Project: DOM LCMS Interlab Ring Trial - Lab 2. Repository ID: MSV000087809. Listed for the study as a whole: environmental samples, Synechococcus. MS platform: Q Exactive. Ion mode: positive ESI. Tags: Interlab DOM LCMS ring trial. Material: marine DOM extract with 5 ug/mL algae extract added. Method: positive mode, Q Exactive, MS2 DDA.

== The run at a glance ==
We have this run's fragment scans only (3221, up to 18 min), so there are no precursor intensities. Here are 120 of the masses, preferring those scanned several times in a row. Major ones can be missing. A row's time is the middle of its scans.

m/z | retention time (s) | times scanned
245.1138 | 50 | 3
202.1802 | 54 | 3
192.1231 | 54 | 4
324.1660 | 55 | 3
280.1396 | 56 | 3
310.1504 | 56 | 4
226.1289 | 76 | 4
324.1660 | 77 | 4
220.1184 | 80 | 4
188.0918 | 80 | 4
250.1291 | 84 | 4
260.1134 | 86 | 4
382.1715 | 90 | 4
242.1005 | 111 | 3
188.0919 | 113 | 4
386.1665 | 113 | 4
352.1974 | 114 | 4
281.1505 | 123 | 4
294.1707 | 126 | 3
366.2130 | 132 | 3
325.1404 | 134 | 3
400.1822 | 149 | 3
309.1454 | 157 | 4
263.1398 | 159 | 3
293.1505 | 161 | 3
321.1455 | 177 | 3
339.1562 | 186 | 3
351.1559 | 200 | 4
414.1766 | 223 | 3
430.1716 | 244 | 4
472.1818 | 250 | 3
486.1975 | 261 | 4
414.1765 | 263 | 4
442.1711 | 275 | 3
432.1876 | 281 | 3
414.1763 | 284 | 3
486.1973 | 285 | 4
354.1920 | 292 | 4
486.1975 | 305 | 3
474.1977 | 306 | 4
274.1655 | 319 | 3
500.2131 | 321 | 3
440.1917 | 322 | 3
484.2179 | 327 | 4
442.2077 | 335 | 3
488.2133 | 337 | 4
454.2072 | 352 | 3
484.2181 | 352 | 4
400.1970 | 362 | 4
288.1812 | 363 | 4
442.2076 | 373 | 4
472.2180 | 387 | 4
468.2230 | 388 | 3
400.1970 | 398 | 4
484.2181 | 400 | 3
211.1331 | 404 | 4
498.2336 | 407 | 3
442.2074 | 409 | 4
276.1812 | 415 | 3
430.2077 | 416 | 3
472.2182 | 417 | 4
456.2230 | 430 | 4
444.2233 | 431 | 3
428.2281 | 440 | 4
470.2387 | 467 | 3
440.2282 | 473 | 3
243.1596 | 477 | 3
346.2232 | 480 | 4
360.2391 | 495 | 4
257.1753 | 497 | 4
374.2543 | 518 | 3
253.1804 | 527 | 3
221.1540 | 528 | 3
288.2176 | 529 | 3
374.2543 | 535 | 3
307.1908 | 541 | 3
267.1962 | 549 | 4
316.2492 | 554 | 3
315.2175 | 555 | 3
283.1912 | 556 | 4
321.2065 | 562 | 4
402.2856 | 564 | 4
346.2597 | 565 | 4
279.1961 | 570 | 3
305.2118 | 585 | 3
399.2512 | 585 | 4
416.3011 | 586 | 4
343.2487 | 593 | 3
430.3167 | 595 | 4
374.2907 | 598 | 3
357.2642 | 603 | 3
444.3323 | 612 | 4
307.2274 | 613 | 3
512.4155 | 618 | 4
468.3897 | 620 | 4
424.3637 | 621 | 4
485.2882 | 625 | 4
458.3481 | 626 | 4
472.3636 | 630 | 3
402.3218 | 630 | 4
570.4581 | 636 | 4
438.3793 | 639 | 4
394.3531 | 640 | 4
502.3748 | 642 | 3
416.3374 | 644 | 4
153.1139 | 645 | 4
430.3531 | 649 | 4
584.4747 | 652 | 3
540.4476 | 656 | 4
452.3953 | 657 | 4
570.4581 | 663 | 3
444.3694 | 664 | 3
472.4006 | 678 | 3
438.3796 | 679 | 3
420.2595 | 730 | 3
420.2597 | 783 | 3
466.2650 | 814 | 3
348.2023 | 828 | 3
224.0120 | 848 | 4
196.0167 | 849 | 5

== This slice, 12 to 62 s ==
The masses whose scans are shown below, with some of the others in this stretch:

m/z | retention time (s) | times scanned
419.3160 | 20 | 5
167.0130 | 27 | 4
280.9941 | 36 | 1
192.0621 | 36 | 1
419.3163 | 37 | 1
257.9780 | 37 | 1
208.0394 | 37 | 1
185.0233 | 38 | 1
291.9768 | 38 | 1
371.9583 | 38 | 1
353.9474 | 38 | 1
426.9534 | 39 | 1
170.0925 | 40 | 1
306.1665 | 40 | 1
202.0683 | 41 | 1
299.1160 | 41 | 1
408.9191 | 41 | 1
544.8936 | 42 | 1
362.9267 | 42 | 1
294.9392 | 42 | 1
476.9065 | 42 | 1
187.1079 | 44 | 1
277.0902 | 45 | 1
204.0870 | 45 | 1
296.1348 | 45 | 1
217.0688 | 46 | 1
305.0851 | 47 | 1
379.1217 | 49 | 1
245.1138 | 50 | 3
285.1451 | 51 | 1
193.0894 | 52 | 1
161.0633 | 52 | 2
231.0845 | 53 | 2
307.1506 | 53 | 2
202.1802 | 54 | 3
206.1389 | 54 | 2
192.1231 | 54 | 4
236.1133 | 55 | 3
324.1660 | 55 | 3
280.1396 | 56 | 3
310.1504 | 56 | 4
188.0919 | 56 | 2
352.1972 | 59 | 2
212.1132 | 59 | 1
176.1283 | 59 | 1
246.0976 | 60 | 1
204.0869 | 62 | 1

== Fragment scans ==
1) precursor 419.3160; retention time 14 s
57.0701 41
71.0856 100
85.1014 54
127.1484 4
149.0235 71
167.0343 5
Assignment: The ion is C26H43O4+. Estimated probability 1.00. Class: Benzene and substituted derivatives.
Assigned peaks: 167.0343: C8H7O4+; 149.0235: C8H5O3+; 127.1484: C9H19+; 85.1014: C6H13+; 71.0856: C5H11+; 57.0701: C4H9+

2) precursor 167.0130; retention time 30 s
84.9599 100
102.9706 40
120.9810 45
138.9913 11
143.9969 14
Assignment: Reads as inorganic or metal-containing ion. Estimated probability 0.80.

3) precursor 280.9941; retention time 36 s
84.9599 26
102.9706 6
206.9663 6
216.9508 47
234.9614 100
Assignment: Reads as inorganic or metal-containing ion. Estimated probability 0.80.

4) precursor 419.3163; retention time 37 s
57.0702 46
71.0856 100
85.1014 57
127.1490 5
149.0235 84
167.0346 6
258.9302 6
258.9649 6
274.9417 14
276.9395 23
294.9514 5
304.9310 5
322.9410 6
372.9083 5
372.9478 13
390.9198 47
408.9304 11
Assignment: Ion C26H43O4+, likely [M+H]+ of C26H42O4; structure open. Estimated probability 0.92. Class: Benzene and substituted derivatives. This scan alone may not settle the call.
Assigned peaks: 167.0346: C8H7O4+; 149.0235: C8H5O3+; 127.1490: C9H19+; 85.1014: C6H13+; 71.0856: C5H11+; 57.0702: C4H9+

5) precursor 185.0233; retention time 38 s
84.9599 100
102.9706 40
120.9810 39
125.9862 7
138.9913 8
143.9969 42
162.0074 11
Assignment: Reads as calcium adduct ion (CaC5H9N2O3+). Estimated probability 0.93.

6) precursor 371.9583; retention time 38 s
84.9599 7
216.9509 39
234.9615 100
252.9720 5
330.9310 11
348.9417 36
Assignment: Reads as inorganic or metal-containing ion. Estimated probability 0.80.

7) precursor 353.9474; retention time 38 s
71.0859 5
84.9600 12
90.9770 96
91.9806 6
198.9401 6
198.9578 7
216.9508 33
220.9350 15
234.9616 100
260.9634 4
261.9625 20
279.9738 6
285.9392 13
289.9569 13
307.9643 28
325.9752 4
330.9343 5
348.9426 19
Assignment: Reads as inorganic or metal-containing ion. This scan alone may not settle the call. Estimated probability 0.78.

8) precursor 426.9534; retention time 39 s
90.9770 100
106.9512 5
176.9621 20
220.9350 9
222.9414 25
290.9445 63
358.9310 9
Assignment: Reads as inorganic or metal-containing ion. Estimated probability 0.80.

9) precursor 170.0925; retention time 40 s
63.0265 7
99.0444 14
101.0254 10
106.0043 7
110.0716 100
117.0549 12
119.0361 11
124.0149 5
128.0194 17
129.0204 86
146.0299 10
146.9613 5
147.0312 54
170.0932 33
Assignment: Ion C7H12N3O2+, likely [M+H]+ of C7H11N3O2; structure open.

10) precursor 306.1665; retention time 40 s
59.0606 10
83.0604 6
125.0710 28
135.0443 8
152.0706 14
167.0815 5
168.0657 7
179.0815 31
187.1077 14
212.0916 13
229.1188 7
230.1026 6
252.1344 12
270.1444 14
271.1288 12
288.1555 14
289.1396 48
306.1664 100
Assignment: Ion C12H24N3O6+, likely [M+H]+ of C12H23N3O6; structure open. Estimated probability 0.95.
Assigned peaks: 306.1664: C12H24N3O6+ (precursor); 289.1396: C12H21N2O6+ loss of NH3; 288.1555: C12H22N3O5+ loss of H2O; 271.1288: C12H19N2O5+ loss of H2O + NH3; 270.1444: C12H20N3O4+ loss of 2 H2O; 252.1344: C12H18N3O3+ loss of 3 H2O; 230.1026: C10H16NO5+ loss of C2H8N2O; 229.1188: C10H17N2O4+ loss of C2H7NO2; 212.0916: C10H14NO4+; 187.1077: C8H15N2O3+; 179.0815: C9H11N2O2+; 168.0657: C8H10NO3+; 167.0815: C8H11N2O2+; 152.0706: C8H10NO2+; 135.0443: C8H7O2+; 125.0710: C6H9N2O+; 83.0604: C4H7N2+; 59.0606: C2H7N2+

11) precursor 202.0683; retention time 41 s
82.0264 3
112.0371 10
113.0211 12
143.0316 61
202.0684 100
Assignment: Ion C6H13NNaO5+, likely [M+Na]+ of C6H13NO5; structure open. Estimated probability 0.99. Class: Organooxygen compounds.
Assigned peaks: 202.0684: C6H13NNaO5+ (precursor); 143.0316: C4H8NaO4+ loss of C2H5NO; 113.0211: C3H6NaO3+ loss of C3H7NO2; 112.0371: C3H7NNaO2+ loss of C3H6O3; 82.0264: C2H5NNaO+

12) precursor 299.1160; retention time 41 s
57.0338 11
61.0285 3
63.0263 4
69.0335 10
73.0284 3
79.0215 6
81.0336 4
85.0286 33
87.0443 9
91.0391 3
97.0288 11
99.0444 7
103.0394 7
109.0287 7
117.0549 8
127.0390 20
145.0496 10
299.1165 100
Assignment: Tentative formulas, best first: C11H23O7S+, score 0.71; C13H20N2O4P+, score 0.27. Top candidate: [M+H]+ of C11H22O7S. Assuming C11H23O7S+: peaks explained: 145.0496 C6H9O4+, 127.0390 C6H7O3+, 117.0549 C5H9O3+, 109.0287 C6H5O2+, 103.0394 C4H7O3+, 99.0444 C5H7O2+, 97.0288 C5H5O2+, 91.0391 C3H7O3+, 87.0443 C4H7O2+, 85.0286 C4H5O2+, 81.0336 C5H5O+, 79.0215 C2H7OS+, 73.0284 C3H5O2+, 69.0335 C4H5O+, 63.0263 C2H7S+, 61.0285 C2H5O2+, 57.0338 C3H5O+.

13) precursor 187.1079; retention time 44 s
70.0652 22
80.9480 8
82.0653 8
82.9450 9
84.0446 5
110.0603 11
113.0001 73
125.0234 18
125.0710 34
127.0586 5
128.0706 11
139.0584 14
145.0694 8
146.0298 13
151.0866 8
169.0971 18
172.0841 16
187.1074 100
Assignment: Ion formula probably C8H15N2O3+.

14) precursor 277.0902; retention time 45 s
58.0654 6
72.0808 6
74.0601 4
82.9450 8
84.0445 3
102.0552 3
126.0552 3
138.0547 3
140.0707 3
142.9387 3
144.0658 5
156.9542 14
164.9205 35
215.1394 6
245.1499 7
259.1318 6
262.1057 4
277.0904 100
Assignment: Ion formula probably C9H18NaO8+. This ion alone may not settle the call.

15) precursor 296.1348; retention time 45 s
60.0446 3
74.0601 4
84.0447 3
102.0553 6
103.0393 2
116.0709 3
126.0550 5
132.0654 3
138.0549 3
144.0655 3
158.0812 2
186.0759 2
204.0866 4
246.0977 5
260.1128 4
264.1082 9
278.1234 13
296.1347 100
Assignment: Ion C11H22NO8+, likely [M+H]+ of C11H21NO8; structure open. Estimated probability 0.85.
Assigned peaks: 296.1347: C11H22NO8+ (precursor); 278.1234: C11H20NO7+ loss of H2O; 264.1082: C10H18NO7+ loss of CH4O; 260.1128: C11H18NO6+ loss of 2 H2O; 246.0977: C10H16NO6+; 204.0866: C8H14NO5+ loss of C3H8O3; 186.0759: C8H12NO4+; 158.0812: C7H12NO3+; 144.0655: C6H10NO3+; 138.0549: C7H8NO2+; 132.0654: C5H10NO3+; 126.0550: C6H8NO2+; 116.0709: C5H10NO2+; 103.0393: C4H7O3+; 102.0553: C4H8NO2+; 84.0447: C4H6NO+; 74.0601: C3H8NO+; 60.0446: C2H6NO+

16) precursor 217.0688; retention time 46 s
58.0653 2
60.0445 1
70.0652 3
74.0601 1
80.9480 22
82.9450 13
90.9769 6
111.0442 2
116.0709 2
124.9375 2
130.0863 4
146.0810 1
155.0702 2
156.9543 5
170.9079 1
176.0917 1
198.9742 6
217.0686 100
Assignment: Small ions: 155.0702 C8H11O3+, 70.0652 C4H8N+, 58.0653 C3H8N+.

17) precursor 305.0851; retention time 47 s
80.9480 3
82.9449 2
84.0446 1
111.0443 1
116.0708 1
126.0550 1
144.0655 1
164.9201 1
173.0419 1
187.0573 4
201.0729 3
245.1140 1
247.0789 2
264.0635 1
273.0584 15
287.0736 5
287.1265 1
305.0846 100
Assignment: Ion C10H18NaO9+, likely [M+Na]+ of C10H18O9; structure open. Estimated probability 0.95.
Assigned peaks: 305.0846: C10H18NaO9+ (precursor); 287.0736: C10H16NaO8+ loss of H2O; 273.0584: C9H14NaO8+ loss of CH4O; 247.0789: C8H16NaO7+ loss of C2H2O2; 201.0729: C7H14NaO5+; 187.0573: C6H12NaO5+; 173.0419: C5H10NaO5+; 111.0443: C6H7O2+

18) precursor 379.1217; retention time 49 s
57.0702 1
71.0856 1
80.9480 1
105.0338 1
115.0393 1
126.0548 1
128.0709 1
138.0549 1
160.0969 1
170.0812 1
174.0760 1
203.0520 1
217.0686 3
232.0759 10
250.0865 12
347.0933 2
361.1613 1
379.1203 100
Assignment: Precursor loses C6H10O5 to 217.0686. Small ions: 170.0812 C8H12NO3+, 160.0969 C7H14NO3+, 138.0549 C7H8NO2+, 128.0709 C6H10NO2+, 126.0548 C6H8NO2+, 115.0393 C5H7O3+, 71.0856 C5H11+, 57.0702 C4H9+.

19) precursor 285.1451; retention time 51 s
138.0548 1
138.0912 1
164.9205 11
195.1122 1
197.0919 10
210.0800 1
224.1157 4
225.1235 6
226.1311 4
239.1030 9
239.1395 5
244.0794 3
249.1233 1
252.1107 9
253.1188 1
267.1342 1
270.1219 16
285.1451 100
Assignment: Likely Palythene, CC=CNC1=C(OC)C(=NCC(=O)O)CC(O)(CO)C1 (C13H20N2O5, [M+H]+). Estimated probability 0.75. Class: Carboxylic acids and derivatives.
Assigned peaks: 285.1451: C13H21N2O5+ (precursor); 270.1219: C12H18N2O5+•; 267.1342: C13H19N2O4+ loss of H2O; 253.1188: C12H17N2O4+ loss of CH4O; 252.1107: C12H16N2O4+•; 249.1233: C13H17N2O3+ loss of 2 H2O; 239.1395: C12H19N2O3+ loss of CH2O2; 239.1030: C11H15N2O4+ loss of C2H6O; 226.1311: C11H18N2O3+•; 225.1235: C11H17N2O3+ from *N=C1CC(O)(CO)CC(NC=CC)=C1OC; 224.1157: C11H16N2O3+•; 197.0919: C9H13N2O3+ loss of C4H8O2; 195.1122: C10H15N2O2+ loss of C3H6O3; 138.0912: C8H12NO+; 138.0548: C7H8NO2+
Chance of each structure for C13H20N2O5 [M+H]+: Palythene, CC=CNC1=C(OC)C(=NCC(=O)O)CC(O)(CO)C1, p=0.75; something else, p=0.25

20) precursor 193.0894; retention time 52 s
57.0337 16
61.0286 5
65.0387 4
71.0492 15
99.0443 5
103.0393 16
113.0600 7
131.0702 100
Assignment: Level 3: related to the [M+H]+ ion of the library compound, C[S+](C)CCC(O)CC(=O)[O-], with +CH2 (+14.0157 Da). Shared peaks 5, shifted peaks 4. Formula C8H16O3S, [M+H]+. The link is tentative.
Assigned peaks: 131.0702: C6H11O3+ loss of C2H6S; 113.0600: C6H9O2+; 103.0393: C4H7O3+ loss of C4H10S; 99.0443: C5H7O2+; 71.0492: C4H7O+; 61.0286: C2H5O2+; 57.0337: C3H5O+

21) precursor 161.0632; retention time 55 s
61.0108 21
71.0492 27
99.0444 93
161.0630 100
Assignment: Ion formula probably C7H13O2S+. Estimated probability 0.84.
Assigned peaks: 161.0630: C7H13O2S+ (precursor); 99.0444: C5H7O2+ loss of C2H6S; 71.0492: C4H7O+ loss of C3H6OS; 61.0108: C2H5S+
Chance of each structure for C7H13O2S [M]+: [(E)-4-methoxy-4-oxobut-2-enyl]-dimethylsulfanium, COC(=O)C=CC[S+](C)C, p=0.10; C=C(C[S+](C)C)C(=O)OC (in silico), p=0.05; CC(=O)C(=O)CC[S+](C)C (in silico), p=0.04; something else, p=0.81

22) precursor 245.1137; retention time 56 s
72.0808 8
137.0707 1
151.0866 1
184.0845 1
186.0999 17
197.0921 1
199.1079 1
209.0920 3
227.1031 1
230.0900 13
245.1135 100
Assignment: Likely Palythine, COC1=C(NCC(=O)O)CC(O)(CO)CC1=N (C10H16N2O5, [M+H]+). Estimated probability 0.78. Class: Carboxylic acids and derivatives.
Assigned peaks: 245.1135: C10H17N2O5+ (precursor); 230.0900: C9H14N2O5+•; 227.1031: C10H15N2O4+ loss of H2O; 209.0920: C10H13N2O3+ loss of 2 H2O; 199.1079: C9H15N2O3+ loss of CH2O2; 197.0921: C9H13N2O3+ loss of CH4O2; 151.0866: C8H11N2O+ loss of C2H6O4; 137.0707: C7H9N2O+; 72.0808: C4H10N+
Chance of each structure for C10H16N2O5 [M+H]+: Palythine, COC1=C(NCC(=O)O)CC(O)(CO)CC1=N, p=0.78; something else, p=0.22

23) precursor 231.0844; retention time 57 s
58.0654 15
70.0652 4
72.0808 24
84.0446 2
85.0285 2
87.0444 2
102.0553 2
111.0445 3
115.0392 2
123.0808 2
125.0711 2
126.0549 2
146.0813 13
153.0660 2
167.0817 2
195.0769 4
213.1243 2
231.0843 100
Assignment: Small ions: 167.0817 C8H11N2O2+, 153.0660 C7H9N2O2+, 126.0549 C6H8NO2+, 125.0711 C6H9N2O+, 102.0553 C4H8NO2+, 87.0444 C4H7O2+, 85.0285 C4H5O2+, 84.0446 C4H6NO+, 72.0808 C4H10N+, 70.0652 C4H8N+, 58.0654 C3H8N+. Commonly read as 70.0652 (proline immonium), though other structures fit.

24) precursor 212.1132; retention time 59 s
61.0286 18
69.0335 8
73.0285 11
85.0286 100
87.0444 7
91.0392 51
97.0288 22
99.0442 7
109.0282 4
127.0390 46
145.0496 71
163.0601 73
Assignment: Tentatively Methyl beta-galactoside, COC1OC(CO)C(O)C(O)C1O or a related isomer (C7H14O6, [M+NH4]+). Estimated probability 0.50. Class: Organooxygen compounds.
Assigned peaks: 163.0601: C6H11O5+; 145.0496: C6H9O4+; 127.0390: C6H7O3+; 109.0282: C6H5O2+; 99.0442: C5H7O2+; 97.0288: C5H5O2+; 91.0392: C3H7O3+; 87.0444: C4H7O2+; 85.0286: C4H5O2+; 73.0285: C3H5O2+; 69.0335: C4H5O+; 61.0286: C2H5O2+

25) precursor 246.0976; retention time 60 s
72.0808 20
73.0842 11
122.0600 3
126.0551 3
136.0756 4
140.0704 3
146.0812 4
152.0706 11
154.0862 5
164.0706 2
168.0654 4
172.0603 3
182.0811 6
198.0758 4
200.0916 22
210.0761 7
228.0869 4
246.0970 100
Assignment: Tentatively Mycosporine glycine, COC1=C(NCC(=O)O)CC(O)(CO)CC1=O or a related isomer (C10H15NO6, [M+H]+). Estimated probability 0.50.
Assigned peaks: 246.0970: C10H16NO6+ (precursor); 228.0869: C10H14NO5+ loss of H2O; 210.0761: C10H12NO4+ loss of 2 H2O; 200.0916: C9H14NO4+ loss of CH2O2; 198.0758: C9H12NO4+ loss of CH4O2; 182.0811: C9H12NO3+ loss of CH2O2 + H2O; 172.0603: C7H10NO4+ loss of C3H6O2; 168.0654: C8H10NO3+ loss of C2H6O3; 164.0706: C9H10NO2+; 154.0862: C8H12NO2+ loss of C2H4O4; 152.0706: C8H10NO2+ loss of C2H6O4; 146.0812: C6H12NO3+; 140.0704: C7H10NO2+; 136.0756: C8H10NO+; 126.0551: C6H8NO2+; 122.0600: C7H8NO+; 72.0808: C4H10N+
Chance of each structure for C10H15NO6 [M+H]+: Mycosporine glycine, COC1=C(NCC(=O)O)CC(O)(CO)CC1=O, p=0.27; O=C(O)CCC(C(=O)O)N1CCCC1C(=O)O, p=0.03; something else, p=0.70

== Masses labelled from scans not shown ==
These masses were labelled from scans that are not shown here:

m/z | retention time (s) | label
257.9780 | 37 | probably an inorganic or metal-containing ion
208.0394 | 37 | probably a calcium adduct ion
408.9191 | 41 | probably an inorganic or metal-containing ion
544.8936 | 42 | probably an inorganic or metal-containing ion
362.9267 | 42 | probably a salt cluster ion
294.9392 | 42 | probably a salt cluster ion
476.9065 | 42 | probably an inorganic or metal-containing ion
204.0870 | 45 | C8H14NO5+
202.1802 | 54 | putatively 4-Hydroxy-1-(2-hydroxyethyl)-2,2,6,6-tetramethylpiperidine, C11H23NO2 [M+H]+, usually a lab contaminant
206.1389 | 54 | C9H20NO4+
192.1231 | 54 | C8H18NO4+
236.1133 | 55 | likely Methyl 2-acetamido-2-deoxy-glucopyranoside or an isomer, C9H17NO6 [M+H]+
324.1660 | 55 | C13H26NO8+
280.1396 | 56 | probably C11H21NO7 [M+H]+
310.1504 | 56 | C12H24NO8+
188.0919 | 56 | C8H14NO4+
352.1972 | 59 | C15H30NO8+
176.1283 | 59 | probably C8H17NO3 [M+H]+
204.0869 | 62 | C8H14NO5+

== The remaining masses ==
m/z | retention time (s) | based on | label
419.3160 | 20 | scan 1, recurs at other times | C26H43O4+ (perhaps background, or a peak's tail)
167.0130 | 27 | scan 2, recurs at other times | probably an inorganic or metal-containing ion (perhaps background, or a peak's tail)
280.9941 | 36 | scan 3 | probably an inorganic or metal-containing ion
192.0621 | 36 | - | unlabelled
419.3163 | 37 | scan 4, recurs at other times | probably C26H42O4 [M+H]+ (perhaps background, or a peak's tail)
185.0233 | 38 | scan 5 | probably a calcium adduct ion
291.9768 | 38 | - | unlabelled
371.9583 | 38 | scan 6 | probably an inorganic or metal-containing ion
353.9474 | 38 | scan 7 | probably an inorganic or metal-containing ion
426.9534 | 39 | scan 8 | probably an inorganic or metal-containing ion
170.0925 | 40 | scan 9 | probably C7H11N3O2 [M+H]+
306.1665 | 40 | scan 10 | probably C12H23N3O6 [M+H]+
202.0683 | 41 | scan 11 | probably C6H13NO5 [M+Na]+
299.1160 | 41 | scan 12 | unlabelled
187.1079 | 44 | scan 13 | tentatively C8H15N2O3+
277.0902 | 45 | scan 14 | tentatively C9H18NaO8+
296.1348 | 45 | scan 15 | probably C11H21NO8 [M+H]+
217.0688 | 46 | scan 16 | unlabelled
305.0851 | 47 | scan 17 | probably C10H18O9 [M+Na]+
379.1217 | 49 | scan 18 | unlabelled
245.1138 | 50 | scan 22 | likely Palythine, C10H16N2O5 [M+H]+
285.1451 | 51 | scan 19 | likely Palythene, C13H20N2O5 [M+H]+
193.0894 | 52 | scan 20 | probably C8H16O3S [M+H]+
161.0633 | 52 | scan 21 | tentatively C7H13O2S+
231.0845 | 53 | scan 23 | unlabelled
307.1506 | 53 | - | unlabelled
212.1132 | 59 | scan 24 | tentatively Methyl beta-galactoside or an isomer, C7H14O6 [M+NH4]+
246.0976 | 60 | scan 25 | tentatively Mycosporine glycine or an isomer, C10H15NO6 [M+H]+